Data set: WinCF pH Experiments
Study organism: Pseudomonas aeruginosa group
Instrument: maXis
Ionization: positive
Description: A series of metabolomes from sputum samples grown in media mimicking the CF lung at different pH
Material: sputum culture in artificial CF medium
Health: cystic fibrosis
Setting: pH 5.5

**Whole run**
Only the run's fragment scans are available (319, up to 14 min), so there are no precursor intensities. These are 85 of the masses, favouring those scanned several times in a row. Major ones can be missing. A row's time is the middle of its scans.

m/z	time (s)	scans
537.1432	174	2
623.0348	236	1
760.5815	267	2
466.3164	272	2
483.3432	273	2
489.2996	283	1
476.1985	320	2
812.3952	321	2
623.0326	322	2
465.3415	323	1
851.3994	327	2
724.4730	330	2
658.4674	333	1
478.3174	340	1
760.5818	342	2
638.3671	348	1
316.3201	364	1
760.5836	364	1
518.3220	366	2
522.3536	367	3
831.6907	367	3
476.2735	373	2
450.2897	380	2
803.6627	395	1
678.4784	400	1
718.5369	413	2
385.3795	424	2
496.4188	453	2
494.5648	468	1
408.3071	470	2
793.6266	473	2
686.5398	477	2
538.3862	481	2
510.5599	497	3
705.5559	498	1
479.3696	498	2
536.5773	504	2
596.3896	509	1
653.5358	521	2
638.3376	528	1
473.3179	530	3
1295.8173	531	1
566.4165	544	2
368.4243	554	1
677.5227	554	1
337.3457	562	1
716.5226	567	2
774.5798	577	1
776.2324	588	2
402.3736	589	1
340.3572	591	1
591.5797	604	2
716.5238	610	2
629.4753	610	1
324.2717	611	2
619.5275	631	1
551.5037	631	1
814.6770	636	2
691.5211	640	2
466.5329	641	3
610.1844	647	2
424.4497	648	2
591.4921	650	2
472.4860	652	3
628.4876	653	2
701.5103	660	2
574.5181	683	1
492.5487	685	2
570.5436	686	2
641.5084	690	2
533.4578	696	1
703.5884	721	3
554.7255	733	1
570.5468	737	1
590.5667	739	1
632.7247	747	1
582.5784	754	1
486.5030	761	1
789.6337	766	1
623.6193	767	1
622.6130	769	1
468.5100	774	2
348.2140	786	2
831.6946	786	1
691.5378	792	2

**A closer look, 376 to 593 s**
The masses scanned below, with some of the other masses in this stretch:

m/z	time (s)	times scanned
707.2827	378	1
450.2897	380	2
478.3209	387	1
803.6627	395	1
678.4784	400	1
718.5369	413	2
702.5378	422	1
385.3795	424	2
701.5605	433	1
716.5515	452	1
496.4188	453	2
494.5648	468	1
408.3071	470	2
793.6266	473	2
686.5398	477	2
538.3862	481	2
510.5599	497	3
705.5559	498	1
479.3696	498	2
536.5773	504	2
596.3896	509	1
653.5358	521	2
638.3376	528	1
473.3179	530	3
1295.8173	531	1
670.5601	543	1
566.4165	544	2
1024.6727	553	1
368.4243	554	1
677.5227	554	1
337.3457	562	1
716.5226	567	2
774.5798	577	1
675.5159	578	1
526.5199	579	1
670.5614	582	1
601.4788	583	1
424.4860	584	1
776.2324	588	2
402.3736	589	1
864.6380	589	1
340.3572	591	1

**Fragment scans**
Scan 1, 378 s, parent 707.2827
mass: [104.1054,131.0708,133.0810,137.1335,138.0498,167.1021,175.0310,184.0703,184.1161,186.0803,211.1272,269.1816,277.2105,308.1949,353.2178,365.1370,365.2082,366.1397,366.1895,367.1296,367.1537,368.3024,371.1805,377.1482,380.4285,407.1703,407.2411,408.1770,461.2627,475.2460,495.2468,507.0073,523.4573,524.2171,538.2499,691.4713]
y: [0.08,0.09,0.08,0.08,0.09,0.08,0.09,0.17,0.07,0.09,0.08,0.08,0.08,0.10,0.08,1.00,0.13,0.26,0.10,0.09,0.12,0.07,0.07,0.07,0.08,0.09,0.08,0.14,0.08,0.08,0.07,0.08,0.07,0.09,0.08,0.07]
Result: Tentatively Di(propylene glycol) dibenzoate, CC(COCC(C)OC(=O)c1ccccc1)OC(=O)c1ccccc1 or a related isomer (C20H22O5, [2M+Na]+). This ion alone may not settle the call. Estimated probability 0.55.
Assigned peaks:
  m/z 131.0708 C6H11O3+
  m/z 353.2178 C16H33O8+
  m/z 367.1296 C23H20NaO3+
  m/z 367.1537 C22H23O5+
  m/z 377.1482 C25H22NaO2+
  m/z 407.1703 C21H27O8+
  m/z 461.2627 C28H38NaO4+
  m/z 495.2468 C31H36NaO4+

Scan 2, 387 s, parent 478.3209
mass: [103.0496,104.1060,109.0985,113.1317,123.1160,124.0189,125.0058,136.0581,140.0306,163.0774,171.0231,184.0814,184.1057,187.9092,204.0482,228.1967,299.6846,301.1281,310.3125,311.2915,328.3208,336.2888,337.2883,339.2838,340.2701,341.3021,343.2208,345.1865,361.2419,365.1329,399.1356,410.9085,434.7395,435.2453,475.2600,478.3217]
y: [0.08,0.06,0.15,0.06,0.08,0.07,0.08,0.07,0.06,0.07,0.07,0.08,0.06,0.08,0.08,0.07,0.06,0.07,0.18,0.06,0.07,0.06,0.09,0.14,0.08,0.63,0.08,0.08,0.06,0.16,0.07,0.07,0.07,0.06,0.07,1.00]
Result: Fragments with one fitting formula: 123.1160 C9H15+, 113.1317 C8H17+, 104.1060 C5H14NO+, 103.0496 C3H7N2O2+.

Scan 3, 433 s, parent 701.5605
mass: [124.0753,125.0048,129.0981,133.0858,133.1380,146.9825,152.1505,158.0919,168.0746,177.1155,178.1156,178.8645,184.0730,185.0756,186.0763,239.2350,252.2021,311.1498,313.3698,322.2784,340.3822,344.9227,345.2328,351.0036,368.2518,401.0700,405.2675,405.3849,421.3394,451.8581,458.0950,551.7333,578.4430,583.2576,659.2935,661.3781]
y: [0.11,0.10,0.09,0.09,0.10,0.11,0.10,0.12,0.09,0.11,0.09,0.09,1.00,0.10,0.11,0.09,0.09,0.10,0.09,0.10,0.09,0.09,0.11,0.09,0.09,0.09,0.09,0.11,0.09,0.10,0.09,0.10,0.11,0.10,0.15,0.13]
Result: C39H78N2O6P+; most likely C39H77N2O6P as [M+H]+. No structure assigned. Estimated probability 0.74. Likely class: Sphingolipids.
Assigned peaks:
  m/z 124.0753 C7H10NO+
  m/z 184.0730 C5H15NO4P+

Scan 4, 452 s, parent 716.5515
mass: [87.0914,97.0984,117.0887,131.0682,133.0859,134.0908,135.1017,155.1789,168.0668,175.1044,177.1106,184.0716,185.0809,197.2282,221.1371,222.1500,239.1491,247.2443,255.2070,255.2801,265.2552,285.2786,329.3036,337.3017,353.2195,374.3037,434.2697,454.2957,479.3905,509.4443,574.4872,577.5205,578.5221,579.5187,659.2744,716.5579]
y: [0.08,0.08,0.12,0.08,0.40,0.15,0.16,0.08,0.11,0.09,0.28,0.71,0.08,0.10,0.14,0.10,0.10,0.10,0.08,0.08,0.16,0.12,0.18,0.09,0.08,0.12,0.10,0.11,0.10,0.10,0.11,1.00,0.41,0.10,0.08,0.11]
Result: Fragments with one fitting formula: 155.1789 C11H23+, 135.1017 C6H15O3+, 87.0914 C4H11N2+.

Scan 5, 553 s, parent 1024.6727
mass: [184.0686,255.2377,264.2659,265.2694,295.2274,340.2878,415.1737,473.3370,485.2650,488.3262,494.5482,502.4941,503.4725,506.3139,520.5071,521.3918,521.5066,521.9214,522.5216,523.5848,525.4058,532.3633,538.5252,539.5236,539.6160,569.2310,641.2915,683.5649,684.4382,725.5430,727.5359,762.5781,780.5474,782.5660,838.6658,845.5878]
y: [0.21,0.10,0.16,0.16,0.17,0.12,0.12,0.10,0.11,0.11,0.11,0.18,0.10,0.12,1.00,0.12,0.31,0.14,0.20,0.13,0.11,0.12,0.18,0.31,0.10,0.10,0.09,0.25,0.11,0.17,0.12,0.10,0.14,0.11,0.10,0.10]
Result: Ion formula probably C52H98NO18+. This scan alone may not settle the call. Much of the strong signal is not assigned to this ion.

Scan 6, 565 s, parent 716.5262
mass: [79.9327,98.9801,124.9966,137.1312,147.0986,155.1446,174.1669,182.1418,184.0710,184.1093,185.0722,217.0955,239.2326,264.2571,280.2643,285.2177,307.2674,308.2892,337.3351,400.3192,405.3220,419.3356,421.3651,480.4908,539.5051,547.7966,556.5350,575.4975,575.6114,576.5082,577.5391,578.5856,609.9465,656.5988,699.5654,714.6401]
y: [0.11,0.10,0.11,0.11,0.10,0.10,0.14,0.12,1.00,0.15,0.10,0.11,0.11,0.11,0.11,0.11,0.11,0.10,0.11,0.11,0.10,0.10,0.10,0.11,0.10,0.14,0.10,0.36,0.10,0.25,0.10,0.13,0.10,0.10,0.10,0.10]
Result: phosphatidylethanolamine; PE 34:2; C39H74NO8P; [M+H]+. Only the total of carbons and double bonds is known.
Assigned peaks:
  m/z 184.1093 C6H19NO3P+
  m/z 280.2643 C18H34NO+
  m/z 421.3651 C27H49O3+
  m/z 576.5082 C33H71NO4P+ loss of C6H4O4

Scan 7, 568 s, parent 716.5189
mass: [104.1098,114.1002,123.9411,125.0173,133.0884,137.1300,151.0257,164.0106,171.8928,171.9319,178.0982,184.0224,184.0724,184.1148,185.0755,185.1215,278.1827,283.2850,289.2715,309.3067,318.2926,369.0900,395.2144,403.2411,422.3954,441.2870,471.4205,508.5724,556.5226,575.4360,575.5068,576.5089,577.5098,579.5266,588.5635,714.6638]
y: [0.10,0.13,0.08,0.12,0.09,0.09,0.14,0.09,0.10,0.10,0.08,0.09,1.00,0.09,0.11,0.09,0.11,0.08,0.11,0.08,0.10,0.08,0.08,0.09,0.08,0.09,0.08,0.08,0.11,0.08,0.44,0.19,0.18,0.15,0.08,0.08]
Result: Ion formula probably C39H75NO8P+. Estimated probability 0.57.
Assigned peaks:
  m/z 151.0257 C7H5NO3+•
  m/z 164.0106 C4H7NO4P+
  m/z 184.0724 C5H15NO4P+
  m/z 289.2715 C17H37O3+
  m/z 471.4205 C32H55O2+

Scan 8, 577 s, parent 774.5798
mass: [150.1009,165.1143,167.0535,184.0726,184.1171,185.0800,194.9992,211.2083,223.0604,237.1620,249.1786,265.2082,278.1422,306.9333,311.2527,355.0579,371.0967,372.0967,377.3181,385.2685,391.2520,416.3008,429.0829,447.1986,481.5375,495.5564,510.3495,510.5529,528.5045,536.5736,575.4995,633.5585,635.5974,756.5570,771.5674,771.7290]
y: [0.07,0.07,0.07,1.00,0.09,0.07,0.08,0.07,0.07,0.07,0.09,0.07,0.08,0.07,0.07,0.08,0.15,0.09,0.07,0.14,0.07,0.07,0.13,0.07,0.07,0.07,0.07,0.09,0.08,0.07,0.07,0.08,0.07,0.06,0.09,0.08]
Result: Ion formula probably C46H81NO6P+. Estimated probability 0.57.
Assigned peaks:
  m/z 184.0726 C5H15NO4P+
  m/z 385.2685 C18H42O6P+
  m/z 536.5736 C36H74NO+

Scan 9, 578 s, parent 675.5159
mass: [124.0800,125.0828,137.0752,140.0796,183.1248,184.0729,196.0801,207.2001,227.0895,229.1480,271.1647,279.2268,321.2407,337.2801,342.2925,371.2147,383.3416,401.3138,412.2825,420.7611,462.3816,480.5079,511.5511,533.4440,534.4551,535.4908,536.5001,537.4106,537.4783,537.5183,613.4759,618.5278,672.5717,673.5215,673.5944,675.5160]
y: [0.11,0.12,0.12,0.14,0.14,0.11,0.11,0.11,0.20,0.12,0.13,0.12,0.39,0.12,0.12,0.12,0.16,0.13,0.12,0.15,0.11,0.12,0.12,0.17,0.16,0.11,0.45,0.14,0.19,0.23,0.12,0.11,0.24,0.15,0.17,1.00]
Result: Ion formula probably C39H72NaO7+. This ion alone may not settle the call.

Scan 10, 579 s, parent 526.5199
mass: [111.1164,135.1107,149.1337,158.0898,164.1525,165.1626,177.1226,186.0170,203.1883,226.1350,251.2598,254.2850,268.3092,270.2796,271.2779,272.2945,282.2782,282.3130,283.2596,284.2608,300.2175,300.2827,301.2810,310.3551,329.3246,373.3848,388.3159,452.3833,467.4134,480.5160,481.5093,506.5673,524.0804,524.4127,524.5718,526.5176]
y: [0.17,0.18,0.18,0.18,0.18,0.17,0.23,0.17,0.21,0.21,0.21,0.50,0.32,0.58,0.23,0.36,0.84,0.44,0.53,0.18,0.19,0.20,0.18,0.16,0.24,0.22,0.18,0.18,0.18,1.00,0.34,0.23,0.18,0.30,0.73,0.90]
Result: Ion formula probably C33H68NO3+.

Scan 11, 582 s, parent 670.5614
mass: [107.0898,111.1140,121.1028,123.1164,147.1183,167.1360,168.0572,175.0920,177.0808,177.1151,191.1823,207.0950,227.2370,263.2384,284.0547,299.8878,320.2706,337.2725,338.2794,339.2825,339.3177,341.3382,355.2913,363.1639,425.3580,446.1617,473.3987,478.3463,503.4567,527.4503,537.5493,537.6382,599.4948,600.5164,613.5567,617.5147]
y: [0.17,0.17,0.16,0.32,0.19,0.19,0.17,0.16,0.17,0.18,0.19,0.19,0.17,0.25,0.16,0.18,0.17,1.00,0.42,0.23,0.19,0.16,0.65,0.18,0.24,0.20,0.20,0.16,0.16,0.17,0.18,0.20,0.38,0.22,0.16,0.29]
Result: Ion formula probably C39H76NO7+.

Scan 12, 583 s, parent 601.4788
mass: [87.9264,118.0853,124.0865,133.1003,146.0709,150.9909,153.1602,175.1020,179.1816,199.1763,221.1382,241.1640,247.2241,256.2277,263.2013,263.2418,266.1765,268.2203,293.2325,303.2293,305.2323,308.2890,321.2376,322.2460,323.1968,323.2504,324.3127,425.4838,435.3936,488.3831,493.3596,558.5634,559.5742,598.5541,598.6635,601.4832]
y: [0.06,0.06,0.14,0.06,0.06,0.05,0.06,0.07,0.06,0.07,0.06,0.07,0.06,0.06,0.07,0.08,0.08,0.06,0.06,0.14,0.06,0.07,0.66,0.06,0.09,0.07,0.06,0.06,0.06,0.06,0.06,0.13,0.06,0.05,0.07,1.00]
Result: Fragments with one fitting formula: 133.1003 C10H13+, 118.0853 C5H12NO2+.

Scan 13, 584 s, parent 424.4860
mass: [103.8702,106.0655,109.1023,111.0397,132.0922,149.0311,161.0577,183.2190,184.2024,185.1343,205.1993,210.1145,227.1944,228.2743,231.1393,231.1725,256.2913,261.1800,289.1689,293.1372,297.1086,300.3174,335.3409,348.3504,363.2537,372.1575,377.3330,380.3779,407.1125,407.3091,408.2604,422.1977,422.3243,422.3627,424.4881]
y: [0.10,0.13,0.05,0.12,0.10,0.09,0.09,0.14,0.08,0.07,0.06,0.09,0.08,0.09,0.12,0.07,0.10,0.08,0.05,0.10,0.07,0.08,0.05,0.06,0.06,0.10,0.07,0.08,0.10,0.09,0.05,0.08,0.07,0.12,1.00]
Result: Ion formula probably C29H62N+. This scan alone may not settle the call.

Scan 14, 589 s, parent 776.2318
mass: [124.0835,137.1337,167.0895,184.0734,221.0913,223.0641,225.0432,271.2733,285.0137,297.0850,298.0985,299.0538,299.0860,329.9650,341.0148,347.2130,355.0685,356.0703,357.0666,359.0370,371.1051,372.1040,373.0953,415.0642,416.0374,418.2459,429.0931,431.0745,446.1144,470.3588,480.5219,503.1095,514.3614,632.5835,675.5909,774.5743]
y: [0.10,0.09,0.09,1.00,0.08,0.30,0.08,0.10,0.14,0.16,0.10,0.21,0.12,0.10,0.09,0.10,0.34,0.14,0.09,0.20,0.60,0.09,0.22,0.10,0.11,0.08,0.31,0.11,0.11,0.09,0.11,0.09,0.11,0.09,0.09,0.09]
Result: Likely siloxane background ion. This scan alone may not settle the call. Estimated probability 0.93.

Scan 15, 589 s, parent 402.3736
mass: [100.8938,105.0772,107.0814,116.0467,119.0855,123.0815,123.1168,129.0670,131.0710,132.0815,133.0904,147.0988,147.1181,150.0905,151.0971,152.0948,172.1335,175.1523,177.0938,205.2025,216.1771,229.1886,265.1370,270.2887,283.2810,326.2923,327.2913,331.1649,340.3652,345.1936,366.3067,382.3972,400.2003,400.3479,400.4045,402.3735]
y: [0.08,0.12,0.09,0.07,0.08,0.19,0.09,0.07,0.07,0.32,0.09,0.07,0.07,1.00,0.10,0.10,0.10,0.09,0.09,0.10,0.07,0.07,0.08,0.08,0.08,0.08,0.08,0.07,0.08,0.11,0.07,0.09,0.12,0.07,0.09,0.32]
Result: Ion formula probably C27H48NO+. Estimated probability 0.80.
Assigned peaks:
  m/z 119.0855 C9H11+
  m/z 123.1168 C9H15+
  m/z 132.0815 C9H10N+
  m/z 150.0905 C9H12NO+
  m/z 402.3735 precursor

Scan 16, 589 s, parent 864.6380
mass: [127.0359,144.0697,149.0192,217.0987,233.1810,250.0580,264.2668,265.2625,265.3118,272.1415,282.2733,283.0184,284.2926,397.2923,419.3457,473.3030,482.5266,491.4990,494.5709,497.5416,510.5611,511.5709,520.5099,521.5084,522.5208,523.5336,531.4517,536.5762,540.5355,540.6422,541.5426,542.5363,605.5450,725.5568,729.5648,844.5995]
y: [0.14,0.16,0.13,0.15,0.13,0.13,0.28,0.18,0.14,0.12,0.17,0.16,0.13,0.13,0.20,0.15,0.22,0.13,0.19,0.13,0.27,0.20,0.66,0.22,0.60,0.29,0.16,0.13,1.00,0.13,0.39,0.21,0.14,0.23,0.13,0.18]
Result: C46H90NO13+; most likely C46H89NO13 as [M+H]+. No structure assigned. Estimated probability 0.74.
Assigned peaks:
  m/z 264.2668 C18H34N+
  m/z 272.1415 C20H18N+
  m/z 283.0184 C7H9NO11+•
  m/z 284.2926 C18H38NO+
  m/z 397.2923 C23H41O5+
  m/z 473.3030 C32H41O3+
  m/z 482.5266 C32H68NO+
  m/z 510.5611 C34H72NO+
  m/z 520.5099 C34H66NO2+
  m/z 522.5208 C34H68NO2+
  m/z 536.5762 C36H74NO+
  m/z 540.5355 C34H70NO3+
  m/z 729.5648 C45H77O7+

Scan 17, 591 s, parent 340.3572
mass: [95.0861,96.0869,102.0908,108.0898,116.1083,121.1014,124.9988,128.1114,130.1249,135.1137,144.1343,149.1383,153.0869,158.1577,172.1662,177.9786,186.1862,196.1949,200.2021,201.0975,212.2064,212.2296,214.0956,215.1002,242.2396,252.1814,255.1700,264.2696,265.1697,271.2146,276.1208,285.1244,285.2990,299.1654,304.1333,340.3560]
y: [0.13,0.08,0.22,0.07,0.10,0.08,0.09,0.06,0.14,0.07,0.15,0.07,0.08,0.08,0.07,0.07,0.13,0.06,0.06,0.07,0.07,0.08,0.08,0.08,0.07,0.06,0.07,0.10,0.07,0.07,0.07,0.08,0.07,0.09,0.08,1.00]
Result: Ion formula probably C22H46NO+.

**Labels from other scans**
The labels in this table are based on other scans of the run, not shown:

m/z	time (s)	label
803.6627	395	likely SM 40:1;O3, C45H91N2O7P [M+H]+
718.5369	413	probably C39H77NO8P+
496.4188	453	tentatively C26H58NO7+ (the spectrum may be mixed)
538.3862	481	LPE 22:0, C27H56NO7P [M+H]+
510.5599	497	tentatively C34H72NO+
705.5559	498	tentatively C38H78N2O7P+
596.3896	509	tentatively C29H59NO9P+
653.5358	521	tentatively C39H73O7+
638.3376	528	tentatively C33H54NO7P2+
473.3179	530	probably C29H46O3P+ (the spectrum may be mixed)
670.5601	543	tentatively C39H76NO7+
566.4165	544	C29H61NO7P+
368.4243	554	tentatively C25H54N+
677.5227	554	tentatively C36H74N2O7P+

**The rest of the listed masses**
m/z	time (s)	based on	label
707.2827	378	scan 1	tentatively Di(propylene glycol) dibenzoate or an isomer, C20H22O5 [2M+Na]+, usually a lab contaminant
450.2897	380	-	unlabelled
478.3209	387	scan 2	unlabelled
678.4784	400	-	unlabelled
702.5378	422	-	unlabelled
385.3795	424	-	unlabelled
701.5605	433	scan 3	probably C39H77N2O6P [M+H]+
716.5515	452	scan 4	unlabelled
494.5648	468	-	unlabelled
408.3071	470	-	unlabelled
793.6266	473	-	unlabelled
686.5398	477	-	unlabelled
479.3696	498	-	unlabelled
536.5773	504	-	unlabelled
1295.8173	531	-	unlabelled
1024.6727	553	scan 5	tentatively C52H98NO18+ (the spectrum may be mixed)
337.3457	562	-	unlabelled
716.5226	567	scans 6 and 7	PE 34:2, C39H74NO8P [M+H]+
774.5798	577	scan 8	tentatively C46H81NO6P+
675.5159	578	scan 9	tentatively C39H72NaO7+
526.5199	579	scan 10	tentatively C33H68NO3+
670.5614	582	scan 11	tentatively C39H76NO7+
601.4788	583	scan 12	unlabelled
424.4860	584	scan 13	tentatively C29H62N+
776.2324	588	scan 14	probably a siloxane background ion
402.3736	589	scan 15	tentatively C27H48NO+
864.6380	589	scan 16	probably C46H89NO13 [M+H]+
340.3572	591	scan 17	tentatively C22H46NO+